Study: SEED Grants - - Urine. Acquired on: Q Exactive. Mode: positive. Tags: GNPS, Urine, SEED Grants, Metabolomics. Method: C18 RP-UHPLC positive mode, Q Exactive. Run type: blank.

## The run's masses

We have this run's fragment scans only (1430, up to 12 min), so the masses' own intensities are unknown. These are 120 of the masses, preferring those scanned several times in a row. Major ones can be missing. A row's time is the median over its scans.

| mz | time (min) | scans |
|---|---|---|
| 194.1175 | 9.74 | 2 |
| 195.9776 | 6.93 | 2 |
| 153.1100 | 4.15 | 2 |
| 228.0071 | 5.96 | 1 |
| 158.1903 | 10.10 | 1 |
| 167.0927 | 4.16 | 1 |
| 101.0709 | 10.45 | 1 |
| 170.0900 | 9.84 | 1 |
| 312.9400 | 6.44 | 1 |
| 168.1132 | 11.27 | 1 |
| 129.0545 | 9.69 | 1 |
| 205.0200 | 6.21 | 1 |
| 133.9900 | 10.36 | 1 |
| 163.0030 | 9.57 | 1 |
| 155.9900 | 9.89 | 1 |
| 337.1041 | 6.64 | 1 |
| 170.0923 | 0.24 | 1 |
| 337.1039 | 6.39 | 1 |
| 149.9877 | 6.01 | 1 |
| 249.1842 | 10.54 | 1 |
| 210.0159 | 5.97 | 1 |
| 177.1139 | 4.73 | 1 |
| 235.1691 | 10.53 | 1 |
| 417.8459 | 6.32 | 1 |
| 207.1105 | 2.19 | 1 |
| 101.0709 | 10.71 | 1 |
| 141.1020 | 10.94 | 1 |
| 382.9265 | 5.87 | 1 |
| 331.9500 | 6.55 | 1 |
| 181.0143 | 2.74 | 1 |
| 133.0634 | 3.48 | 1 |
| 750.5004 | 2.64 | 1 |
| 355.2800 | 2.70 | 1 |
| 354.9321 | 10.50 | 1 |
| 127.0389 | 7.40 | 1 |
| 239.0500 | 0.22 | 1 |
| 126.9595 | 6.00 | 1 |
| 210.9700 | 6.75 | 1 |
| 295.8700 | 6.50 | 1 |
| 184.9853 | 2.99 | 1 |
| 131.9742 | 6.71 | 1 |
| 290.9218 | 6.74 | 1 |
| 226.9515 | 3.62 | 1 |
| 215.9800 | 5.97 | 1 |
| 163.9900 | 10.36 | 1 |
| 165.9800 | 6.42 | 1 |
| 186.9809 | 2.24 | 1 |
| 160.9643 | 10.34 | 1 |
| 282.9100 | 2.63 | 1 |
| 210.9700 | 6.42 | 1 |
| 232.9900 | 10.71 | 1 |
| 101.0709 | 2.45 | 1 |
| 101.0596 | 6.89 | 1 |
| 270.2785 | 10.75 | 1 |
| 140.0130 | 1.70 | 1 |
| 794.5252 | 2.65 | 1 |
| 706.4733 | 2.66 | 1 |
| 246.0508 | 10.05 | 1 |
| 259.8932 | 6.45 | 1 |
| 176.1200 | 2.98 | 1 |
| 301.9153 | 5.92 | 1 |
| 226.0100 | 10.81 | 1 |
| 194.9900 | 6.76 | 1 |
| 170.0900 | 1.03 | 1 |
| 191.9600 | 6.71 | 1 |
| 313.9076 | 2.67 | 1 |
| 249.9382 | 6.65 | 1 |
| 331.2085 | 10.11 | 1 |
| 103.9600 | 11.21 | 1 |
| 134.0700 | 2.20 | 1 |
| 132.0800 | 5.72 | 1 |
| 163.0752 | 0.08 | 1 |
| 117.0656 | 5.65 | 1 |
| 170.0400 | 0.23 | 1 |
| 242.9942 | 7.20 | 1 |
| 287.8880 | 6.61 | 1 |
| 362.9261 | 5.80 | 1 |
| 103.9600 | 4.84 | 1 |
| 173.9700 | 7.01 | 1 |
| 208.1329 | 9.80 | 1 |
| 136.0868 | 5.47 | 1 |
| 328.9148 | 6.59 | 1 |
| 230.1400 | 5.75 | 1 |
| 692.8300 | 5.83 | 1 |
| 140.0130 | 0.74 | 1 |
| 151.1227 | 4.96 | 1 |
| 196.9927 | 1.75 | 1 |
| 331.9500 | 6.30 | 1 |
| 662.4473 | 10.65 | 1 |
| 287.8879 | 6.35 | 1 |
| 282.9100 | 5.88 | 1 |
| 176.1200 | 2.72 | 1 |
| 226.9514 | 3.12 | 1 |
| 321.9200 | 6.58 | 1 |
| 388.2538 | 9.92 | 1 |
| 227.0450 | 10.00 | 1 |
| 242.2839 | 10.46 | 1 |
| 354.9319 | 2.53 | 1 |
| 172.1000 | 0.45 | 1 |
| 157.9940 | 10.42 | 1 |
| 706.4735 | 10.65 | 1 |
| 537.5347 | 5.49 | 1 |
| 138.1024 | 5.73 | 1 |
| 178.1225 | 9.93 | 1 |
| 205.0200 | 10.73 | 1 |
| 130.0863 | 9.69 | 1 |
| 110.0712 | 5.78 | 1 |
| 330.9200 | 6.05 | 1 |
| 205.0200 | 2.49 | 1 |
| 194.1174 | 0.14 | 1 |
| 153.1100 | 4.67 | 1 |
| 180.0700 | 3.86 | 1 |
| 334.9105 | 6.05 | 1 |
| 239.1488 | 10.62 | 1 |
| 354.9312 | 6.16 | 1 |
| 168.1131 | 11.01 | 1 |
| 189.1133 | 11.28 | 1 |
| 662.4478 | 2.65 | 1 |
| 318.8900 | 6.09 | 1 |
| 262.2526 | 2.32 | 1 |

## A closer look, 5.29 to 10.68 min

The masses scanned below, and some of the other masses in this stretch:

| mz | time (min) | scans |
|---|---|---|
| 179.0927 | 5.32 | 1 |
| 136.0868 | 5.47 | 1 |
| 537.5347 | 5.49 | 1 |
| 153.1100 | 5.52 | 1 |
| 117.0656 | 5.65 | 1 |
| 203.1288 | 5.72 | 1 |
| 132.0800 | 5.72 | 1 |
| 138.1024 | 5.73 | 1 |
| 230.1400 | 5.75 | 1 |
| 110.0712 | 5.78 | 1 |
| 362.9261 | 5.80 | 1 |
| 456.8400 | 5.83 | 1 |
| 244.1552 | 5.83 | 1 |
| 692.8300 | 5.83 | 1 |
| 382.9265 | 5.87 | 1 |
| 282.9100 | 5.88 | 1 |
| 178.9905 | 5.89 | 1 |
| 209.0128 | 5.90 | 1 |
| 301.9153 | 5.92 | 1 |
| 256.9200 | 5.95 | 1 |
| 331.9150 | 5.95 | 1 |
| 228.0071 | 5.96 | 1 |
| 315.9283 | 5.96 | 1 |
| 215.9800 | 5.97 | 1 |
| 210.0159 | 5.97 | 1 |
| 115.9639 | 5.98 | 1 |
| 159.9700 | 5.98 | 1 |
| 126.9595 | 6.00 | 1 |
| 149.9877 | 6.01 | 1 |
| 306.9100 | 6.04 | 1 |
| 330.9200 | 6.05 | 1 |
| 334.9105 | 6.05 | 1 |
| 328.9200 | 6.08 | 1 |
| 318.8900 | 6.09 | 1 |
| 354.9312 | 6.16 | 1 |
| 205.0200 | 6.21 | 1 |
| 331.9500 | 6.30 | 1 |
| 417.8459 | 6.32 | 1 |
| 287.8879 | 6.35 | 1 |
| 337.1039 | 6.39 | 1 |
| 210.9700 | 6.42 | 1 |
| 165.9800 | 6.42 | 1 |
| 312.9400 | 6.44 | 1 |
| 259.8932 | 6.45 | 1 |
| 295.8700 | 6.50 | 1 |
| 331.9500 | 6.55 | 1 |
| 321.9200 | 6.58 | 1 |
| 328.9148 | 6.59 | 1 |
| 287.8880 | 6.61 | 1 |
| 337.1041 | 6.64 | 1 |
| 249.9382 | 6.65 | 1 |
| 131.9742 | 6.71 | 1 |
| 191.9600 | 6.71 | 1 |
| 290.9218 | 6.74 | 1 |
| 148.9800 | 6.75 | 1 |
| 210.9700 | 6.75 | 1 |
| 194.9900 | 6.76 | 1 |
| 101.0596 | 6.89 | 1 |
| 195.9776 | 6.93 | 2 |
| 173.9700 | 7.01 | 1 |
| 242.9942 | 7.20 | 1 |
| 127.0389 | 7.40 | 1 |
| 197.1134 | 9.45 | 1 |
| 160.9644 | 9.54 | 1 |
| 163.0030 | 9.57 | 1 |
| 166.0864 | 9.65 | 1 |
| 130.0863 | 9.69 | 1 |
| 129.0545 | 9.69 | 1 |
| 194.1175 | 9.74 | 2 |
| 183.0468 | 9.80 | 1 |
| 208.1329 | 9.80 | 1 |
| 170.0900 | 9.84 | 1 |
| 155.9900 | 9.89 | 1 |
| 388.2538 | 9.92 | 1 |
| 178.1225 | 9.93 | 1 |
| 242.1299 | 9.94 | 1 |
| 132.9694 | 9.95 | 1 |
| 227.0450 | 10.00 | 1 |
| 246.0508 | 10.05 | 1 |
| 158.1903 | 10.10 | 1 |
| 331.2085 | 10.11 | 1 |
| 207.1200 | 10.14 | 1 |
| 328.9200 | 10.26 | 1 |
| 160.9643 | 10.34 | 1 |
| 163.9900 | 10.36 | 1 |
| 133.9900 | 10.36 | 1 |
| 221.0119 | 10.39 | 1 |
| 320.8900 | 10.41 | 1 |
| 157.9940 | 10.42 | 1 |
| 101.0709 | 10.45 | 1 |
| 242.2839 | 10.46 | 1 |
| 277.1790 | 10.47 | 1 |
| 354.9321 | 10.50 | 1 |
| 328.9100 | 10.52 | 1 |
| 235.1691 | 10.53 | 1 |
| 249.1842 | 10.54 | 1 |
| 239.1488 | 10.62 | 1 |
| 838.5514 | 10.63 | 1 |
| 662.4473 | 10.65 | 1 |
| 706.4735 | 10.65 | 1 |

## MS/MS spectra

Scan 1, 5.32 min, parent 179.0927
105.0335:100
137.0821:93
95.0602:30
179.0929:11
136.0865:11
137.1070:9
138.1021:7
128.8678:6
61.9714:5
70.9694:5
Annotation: Ion formula probably C8H11N4O+. Estimated probability 0.82.
Fragment ions: 179.0929 precursor; 137.0821 C6H9N4+ (loss of C2H2O); 136.0865 C7H10N3+ (loss of HNCO); 95.0602 C5H7N2+ (loss of C3H4N2O)

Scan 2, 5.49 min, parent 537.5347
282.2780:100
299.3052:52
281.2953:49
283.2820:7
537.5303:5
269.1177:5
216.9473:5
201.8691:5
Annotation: C34H69N2O2+; most likely C34H68N2O2 as [M+H]+. No structure assigned. Estimated probability 0.99. Class: Fatty Acyls.
Possible structures for C34H68N2O2 [M+H]+ (probability): N-[2-(hexadecanoylamino)ethyl]hexadecanamide, CCCCCCCCCCCCCCCC(=O)NCCNC(=O)CCCCCCCCCCCCCCC (0.59); other (0.41)
Fragment ions: 537.5303 precursor; 299.3052 C18H39N2O+; 282.2780 C18H36NO+; 281.2953 C18H37N2+

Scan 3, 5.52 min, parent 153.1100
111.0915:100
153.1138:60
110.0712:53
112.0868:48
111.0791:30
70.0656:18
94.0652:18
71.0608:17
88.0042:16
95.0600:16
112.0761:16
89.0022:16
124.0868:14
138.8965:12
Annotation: Low-mass fragments fit 71.0608 C3H7N2+, 70.0656 C4H8N+. Possible markers: 70.0656 (proline immonium).

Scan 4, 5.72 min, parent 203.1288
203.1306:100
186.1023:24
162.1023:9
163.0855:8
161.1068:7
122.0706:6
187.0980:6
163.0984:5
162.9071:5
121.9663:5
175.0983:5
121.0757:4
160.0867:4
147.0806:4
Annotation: Ion formula C11H15N4+; adduct and structure open. This scan alone may not settle the call. Estimated probability 0.91.
Fragment ions: 203.1306 precursor; 187.0980 C10H11N4+ (loss of CH4); 186.1023 C11H12N3+ (loss of NH3); 175.0983 C9H11N4+ (loss of C2H4); 163.0984 C8H11N4+ (loss of C3H4); 162.1023 C9H12N3+ (loss of C2H3N); 161.1068 C10H13N2+ (loss of CH2N2); 160.0867 C9H10N3+ (loss of C2H5N); 122.0706 C6H8N3+ (loss of C5H7N); 121.0757 C7H9N2+ (loss of C4H6N2)

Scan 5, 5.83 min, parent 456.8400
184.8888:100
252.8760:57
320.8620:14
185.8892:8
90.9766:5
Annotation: Reads as inorganic or metal-containing ion. Estimated probability 0.80.

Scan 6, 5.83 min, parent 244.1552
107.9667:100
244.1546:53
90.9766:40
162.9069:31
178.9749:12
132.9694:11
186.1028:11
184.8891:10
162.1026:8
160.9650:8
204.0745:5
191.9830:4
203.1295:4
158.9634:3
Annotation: Ion formula probably C13H18N5+. This ion alone may not settle the call. Some main peaks are unassigned, so the spectrum may be mixed.

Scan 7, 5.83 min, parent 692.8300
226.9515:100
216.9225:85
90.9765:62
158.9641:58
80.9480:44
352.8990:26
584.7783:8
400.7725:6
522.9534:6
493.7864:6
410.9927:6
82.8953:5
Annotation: Reads as inorganic or metal-containing ion. Estimated probability 0.80.

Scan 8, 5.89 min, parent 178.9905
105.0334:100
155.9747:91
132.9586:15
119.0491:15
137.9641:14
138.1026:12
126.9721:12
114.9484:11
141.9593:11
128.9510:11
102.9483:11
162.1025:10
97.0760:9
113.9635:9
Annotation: Unknown.

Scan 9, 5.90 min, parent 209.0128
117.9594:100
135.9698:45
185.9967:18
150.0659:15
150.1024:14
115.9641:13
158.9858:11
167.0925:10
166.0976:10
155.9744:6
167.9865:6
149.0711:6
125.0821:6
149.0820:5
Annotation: Reads as inorganic or metal-containing ion. This scan alone may not settle the call. Estimated probability 0.78.

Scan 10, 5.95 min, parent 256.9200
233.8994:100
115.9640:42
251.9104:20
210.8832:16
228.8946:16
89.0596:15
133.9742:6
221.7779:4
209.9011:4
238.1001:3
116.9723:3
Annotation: Reads as inorganic or metal-containing ion. Estimated probability 0.80.

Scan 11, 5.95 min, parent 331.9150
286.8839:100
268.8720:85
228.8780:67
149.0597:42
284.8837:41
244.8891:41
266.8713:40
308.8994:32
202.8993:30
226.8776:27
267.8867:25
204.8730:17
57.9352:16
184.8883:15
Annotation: Reads as inorganic or metal-containing ion. Estimated probability 0.80.

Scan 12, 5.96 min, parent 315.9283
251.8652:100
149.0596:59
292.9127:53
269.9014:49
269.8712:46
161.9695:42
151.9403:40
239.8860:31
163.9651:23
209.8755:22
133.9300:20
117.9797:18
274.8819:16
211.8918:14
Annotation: Reads as inorganic or metal-containing ion. Estimated probability 0.80.

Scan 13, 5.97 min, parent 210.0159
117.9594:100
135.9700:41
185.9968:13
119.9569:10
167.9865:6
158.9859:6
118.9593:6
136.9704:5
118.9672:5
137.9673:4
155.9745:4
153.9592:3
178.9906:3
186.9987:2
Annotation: Reads as inorganic or metal-containing ion. Estimated probability 0.80.

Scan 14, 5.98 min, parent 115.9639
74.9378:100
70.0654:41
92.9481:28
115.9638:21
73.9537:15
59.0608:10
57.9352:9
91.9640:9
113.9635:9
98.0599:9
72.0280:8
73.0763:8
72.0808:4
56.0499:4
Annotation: Likely nickel adduct ion: NiC2H4NO+. Estimated probability 0.77.

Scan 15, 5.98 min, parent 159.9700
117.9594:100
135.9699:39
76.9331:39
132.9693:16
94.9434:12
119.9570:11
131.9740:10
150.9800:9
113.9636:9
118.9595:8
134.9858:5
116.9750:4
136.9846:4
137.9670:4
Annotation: Reads as inorganic or metal-containing ion. Estimated probability 0.80.

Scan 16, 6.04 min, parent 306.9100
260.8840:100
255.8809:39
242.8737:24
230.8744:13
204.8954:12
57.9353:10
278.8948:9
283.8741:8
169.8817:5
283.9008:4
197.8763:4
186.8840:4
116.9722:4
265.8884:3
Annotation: Reads as inorganic or metal-containing ion. Estimated probability 0.80.

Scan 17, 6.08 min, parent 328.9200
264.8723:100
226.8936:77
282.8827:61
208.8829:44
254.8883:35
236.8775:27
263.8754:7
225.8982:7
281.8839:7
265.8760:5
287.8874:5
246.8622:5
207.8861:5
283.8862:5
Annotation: Reads as inorganic or metal-containing ion. Estimated probability 0.80.

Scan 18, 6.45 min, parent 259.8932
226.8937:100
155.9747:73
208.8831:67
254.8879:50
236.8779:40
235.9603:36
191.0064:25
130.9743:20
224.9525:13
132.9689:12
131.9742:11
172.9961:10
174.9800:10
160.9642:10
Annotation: Reads as inorganic or metal-containing ion. Estimated probability 0.80.

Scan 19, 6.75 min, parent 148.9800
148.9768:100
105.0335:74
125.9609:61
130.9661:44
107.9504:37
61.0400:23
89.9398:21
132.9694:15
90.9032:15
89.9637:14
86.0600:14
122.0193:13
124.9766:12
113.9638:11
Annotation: Reads as inorganic or metal-containing ion. Estimated probability 0.80.

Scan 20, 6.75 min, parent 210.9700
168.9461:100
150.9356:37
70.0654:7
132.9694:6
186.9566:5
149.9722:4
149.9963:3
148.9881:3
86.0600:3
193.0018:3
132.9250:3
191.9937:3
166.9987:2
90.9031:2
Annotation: Reads as inorganic or metal-containing ion. Estimated probability 0.80.

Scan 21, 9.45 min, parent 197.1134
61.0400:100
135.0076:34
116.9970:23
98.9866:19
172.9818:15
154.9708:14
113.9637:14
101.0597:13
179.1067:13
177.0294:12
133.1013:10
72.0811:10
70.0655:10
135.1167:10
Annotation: Low-mass fragments fit 101.0597 C5H9O2+.

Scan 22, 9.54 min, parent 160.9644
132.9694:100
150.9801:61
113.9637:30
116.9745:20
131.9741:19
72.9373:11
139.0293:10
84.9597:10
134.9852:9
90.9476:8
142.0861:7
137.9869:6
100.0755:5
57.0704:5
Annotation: Precursor loses CO to 132.9694, CO2 to 116.9745.

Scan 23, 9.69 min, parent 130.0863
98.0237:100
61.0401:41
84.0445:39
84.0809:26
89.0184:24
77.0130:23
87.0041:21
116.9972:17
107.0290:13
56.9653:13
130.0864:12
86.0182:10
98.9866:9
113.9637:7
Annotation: C6H12NO2+; most likely C6H11NO2 as [M+H]+. No structure assigned. Some main peaks are unassigned, so the spectrum may be mixed.

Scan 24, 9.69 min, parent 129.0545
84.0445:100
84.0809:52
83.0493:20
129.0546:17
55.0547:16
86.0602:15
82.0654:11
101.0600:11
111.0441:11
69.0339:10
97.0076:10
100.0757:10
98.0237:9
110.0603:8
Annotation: Precursor loses H2O to 111.0441, CO to 101.0600, CH2O2 to 83.0493, C2H2O3 to 55.0547. Low-mass fragments fit 111.0441 C6H7O2+, 101.0600 C5H9O2+, 98.0237 C4H4NO2+, 84.0445 C4H6NO+, 83.0493 C5H7O+, 69.0339 C4H5O+, 55.0547 C4H7+. Possible markers: 84.0445 (glutamate or glutamine fragment).

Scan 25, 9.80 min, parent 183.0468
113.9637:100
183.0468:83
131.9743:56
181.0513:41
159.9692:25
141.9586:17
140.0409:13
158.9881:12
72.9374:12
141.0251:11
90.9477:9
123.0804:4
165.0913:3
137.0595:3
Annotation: Likely iron adduct ion: FeC8H15O+. Estimated probability 0.73.

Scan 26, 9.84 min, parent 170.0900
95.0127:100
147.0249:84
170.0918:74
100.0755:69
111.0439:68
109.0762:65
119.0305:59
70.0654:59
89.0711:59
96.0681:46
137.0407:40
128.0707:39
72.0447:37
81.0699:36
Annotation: Low-mass fragments fit 89.0711 C3H9N2O+, 72.0447 C3H6NO+, 70.0654 C4H8N+. Possible markers: 70.0654 (proline immonium).

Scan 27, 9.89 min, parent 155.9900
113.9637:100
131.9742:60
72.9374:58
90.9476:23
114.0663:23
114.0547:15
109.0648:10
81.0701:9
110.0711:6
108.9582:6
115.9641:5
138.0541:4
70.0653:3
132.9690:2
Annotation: Reads as inorganic or metal-containing ion. Estimated probability 0.80.

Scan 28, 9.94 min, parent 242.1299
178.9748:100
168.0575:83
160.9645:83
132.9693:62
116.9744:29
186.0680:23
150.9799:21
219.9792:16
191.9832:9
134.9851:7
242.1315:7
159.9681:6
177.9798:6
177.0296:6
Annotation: Ion formula probably C13H21ClNO+. Some main peaks are unassigned, so the spectrum may be mixed.

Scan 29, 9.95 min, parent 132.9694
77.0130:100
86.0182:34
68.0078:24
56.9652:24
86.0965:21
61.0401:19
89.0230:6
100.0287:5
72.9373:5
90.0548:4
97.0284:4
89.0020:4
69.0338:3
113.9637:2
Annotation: Unknown.

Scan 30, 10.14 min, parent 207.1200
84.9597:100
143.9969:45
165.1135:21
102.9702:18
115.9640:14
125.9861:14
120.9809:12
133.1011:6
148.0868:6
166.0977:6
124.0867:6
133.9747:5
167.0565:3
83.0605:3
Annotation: Low-mass fragments fit 133.1011 C10H13+, 124.0867 C6H10N3+.

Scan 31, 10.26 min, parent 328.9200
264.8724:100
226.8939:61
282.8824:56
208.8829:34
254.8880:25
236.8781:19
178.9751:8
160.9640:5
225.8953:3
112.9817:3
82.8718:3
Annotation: Reads as inorganic or metal-containing ion. Estimated probability 0.80.

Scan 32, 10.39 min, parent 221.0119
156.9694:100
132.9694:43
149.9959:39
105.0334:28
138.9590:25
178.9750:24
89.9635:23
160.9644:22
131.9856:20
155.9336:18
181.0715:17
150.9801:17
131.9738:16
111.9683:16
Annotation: Reads as inorganic or metal-containing ion. Estimated probability 0.80.

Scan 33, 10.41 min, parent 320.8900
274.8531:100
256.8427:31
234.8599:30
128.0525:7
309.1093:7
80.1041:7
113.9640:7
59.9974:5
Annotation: Reads as inorganic or metal-containing ion. Estimated probability 0.80.

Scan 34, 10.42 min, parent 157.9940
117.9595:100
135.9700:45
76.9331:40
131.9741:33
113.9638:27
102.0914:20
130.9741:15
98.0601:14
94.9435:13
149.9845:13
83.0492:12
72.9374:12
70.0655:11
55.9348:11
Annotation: Reads as inorganic or metal-containing ion. Estimated probability 0.80.

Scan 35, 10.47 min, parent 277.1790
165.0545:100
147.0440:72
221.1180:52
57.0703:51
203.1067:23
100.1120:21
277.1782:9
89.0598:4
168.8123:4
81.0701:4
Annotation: C17H25O3+; most likely C17H24O3 as [M+H]+. No structure assigned. Estimated probability 0.99. Class: Cinnamic acids and derivatives.
Possible structures for C17H24O3 [M+H]+ (probability): 3,5-Di-tert-butyl-4-hydroxycinnamic acid, (E)-, CC(C)(C)c1cc(C=CC(=O)O)cc(C(C)(C)C)c1O (0.55); 6,8-ditert-butyl-2-hydroxy-2,3-dihydrochromen-4-one, CC(C)(C)c1cc2c(c(C(C)(C)C)c1)OC(O)CC2=O (0.04); other (0.41)
Fragment ions: 277.1782 precursor; 221.1180 C13H17O3+ (loss of C4H8); 203.1067 C13H15O2+ (loss of C4H10O); 165.0545 C9H9O3+; 147.0440 C9H7O2+; 57.0703 C4H9+

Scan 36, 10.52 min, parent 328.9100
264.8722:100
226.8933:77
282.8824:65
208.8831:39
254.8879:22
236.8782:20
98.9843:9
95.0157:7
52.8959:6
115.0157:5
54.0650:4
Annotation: Reads as inorganic or metal-containing ion. Estimated probability 0.80.

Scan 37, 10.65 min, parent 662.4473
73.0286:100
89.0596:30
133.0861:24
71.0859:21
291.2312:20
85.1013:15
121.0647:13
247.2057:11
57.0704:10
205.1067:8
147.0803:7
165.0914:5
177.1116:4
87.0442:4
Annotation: C34H64NO11+; most likely C34H60O11 as [M+NH4]+. No structure assigned. Estimated probability 0.91. Class: Benzene and substituted derivatives.
Possible structures for C34H60O11 [M+NH4]+ (probability): CCCCCCCCCc1ccc(OCCOCCOCCOCCOCCOCCOCCOCCOCCOC=O)cc1 (in silico) (0.14); CCCCCCCCCc1ccc(OCCOCCOCCOCCOCCOCCOCCOCCOCCC(=O)O)cc1 (0.13); CCCCCCCCCc1ccc(OCCOCCOCCOCCOCCOCCOCCOCCOCC(=O)OC)cc1 (0.05); other (0.68)
Fragment ions: 291.2312 C19H31O2+; 247.2057 C17H27O+; 205.1067 C9H17O5+; 177.1116 C8H17O4+; 165.0914 C10H13O2+; 147.0803 C10H11O+; 133.0861 C6H13O3+; 121.0647 C8H9O+; 89.0596 C4H9O2+; 85.1013 C6H13+; 73.0286 C3H5O2+; 71.0859 C5H11+; 57.0704 C4H9+

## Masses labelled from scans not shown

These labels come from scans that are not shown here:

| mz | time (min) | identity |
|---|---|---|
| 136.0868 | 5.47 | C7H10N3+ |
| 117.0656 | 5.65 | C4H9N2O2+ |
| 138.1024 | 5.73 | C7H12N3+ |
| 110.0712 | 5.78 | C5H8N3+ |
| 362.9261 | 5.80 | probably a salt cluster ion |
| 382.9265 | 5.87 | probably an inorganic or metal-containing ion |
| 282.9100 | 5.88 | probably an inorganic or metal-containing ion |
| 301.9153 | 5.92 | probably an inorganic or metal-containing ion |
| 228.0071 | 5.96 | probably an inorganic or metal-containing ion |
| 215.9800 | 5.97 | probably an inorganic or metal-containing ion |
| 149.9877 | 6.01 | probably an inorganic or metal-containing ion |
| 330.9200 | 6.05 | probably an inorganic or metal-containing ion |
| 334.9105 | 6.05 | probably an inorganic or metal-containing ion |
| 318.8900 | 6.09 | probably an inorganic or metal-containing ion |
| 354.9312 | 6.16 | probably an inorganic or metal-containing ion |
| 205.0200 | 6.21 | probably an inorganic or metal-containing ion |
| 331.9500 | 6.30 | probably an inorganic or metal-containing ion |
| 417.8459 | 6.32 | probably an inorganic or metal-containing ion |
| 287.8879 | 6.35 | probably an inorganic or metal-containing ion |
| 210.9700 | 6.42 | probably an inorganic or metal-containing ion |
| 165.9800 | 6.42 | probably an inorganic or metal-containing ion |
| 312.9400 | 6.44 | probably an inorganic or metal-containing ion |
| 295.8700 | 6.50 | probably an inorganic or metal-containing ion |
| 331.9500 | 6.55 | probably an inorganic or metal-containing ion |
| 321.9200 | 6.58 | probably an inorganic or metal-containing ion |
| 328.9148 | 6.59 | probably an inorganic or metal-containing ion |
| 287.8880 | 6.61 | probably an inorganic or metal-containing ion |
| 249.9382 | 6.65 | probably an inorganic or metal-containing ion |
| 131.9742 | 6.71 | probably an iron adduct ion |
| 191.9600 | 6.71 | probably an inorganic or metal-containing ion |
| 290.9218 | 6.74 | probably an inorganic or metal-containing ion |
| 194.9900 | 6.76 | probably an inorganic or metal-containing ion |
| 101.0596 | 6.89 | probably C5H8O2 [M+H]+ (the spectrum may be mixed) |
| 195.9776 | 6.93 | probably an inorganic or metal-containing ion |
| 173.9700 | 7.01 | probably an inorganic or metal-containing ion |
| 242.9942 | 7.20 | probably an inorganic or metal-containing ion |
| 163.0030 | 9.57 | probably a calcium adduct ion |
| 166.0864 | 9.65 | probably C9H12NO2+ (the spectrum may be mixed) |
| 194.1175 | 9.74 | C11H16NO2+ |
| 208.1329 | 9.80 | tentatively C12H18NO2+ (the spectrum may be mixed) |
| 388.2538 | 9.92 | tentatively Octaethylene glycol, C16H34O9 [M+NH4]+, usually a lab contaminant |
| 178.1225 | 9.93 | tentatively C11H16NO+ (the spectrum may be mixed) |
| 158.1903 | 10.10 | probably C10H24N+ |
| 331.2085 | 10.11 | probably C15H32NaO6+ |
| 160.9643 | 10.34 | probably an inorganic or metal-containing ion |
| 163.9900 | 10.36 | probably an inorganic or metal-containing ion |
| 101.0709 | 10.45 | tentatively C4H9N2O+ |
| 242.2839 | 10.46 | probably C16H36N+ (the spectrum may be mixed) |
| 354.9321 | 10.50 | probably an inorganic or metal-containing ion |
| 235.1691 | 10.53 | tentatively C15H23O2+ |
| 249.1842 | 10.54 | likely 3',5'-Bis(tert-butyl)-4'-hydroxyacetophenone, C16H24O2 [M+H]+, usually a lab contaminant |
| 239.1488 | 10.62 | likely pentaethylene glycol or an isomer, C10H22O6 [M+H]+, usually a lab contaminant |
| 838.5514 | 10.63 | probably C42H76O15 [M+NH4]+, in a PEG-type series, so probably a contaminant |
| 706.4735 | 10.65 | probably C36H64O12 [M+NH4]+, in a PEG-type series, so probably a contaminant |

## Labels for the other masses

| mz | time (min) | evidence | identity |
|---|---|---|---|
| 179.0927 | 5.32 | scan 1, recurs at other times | tentatively C8H11N4O+ (perhaps background, or a peak's tail) |
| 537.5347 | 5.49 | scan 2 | probably C34H68N2O2 [M+H]+ |
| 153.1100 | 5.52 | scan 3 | no label |
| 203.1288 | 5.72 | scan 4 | probably C11H15N4+ |
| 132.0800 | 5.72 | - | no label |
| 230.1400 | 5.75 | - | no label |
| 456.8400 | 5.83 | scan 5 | probably an inorganic or metal-containing ion |
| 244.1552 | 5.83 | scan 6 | tentatively C13H18N5+ (the spectrum may be mixed) |
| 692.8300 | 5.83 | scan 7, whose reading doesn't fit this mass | no label |
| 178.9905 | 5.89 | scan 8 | no label |
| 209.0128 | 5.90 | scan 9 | probably an inorganic or metal-containing ion |
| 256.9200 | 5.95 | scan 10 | probably an inorganic or metal-containing ion |
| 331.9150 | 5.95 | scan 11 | probably an inorganic or metal-containing ion |
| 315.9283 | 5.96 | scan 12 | probably an inorganic or metal-containing ion |
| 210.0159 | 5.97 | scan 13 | probably an inorganic or metal-containing ion |
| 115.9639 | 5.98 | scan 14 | probably a nickel adduct ion |
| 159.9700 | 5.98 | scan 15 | probably an inorganic or metal-containing ion |
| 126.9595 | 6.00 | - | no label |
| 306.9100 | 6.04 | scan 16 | probably an inorganic or metal-containing ion |
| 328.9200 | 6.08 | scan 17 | probably an inorganic or metal-containing ion |
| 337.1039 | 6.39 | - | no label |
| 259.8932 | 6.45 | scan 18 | probably an inorganic or metal-containing ion |
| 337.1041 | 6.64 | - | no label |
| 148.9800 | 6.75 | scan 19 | probably an inorganic or metal-containing ion |
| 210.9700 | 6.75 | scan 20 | probably an inorganic or metal-containing ion |
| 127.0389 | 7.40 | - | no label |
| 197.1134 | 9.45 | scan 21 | no label |
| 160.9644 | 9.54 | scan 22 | no label |
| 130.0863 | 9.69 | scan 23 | probably C6H11NO2 [M+H]+ (the spectrum may be mixed) |
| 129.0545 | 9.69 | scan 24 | no label |
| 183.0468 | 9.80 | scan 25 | probably an iron adduct ion |
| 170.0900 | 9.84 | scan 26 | no label |
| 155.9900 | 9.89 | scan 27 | probably an inorganic or metal-containing ion |
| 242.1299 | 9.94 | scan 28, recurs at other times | tentatively C13H21ClNO+ (the spectrum may be mixed) (perhaps background, or a peak's tail) |
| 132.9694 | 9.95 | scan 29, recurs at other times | no label (perhaps background, or a peak's tail) |
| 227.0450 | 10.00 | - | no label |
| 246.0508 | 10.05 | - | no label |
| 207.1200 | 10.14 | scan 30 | no label |
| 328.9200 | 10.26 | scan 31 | probably an inorganic or metal-containing ion |
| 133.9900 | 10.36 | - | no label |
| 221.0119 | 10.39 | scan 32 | probably an inorganic or metal-containing ion |
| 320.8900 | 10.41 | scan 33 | probably an inorganic or metal-containing ion |
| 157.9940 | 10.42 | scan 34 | probably an inorganic or metal-containing ion |
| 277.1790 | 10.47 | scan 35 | probably C17H24O3 [M+H]+ |
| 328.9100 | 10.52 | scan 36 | probably an inorganic or metal-containing ion |
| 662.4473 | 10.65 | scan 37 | probably C34H60O11 [M+NH4]+, in a PEG-type series, so probably a contaminant |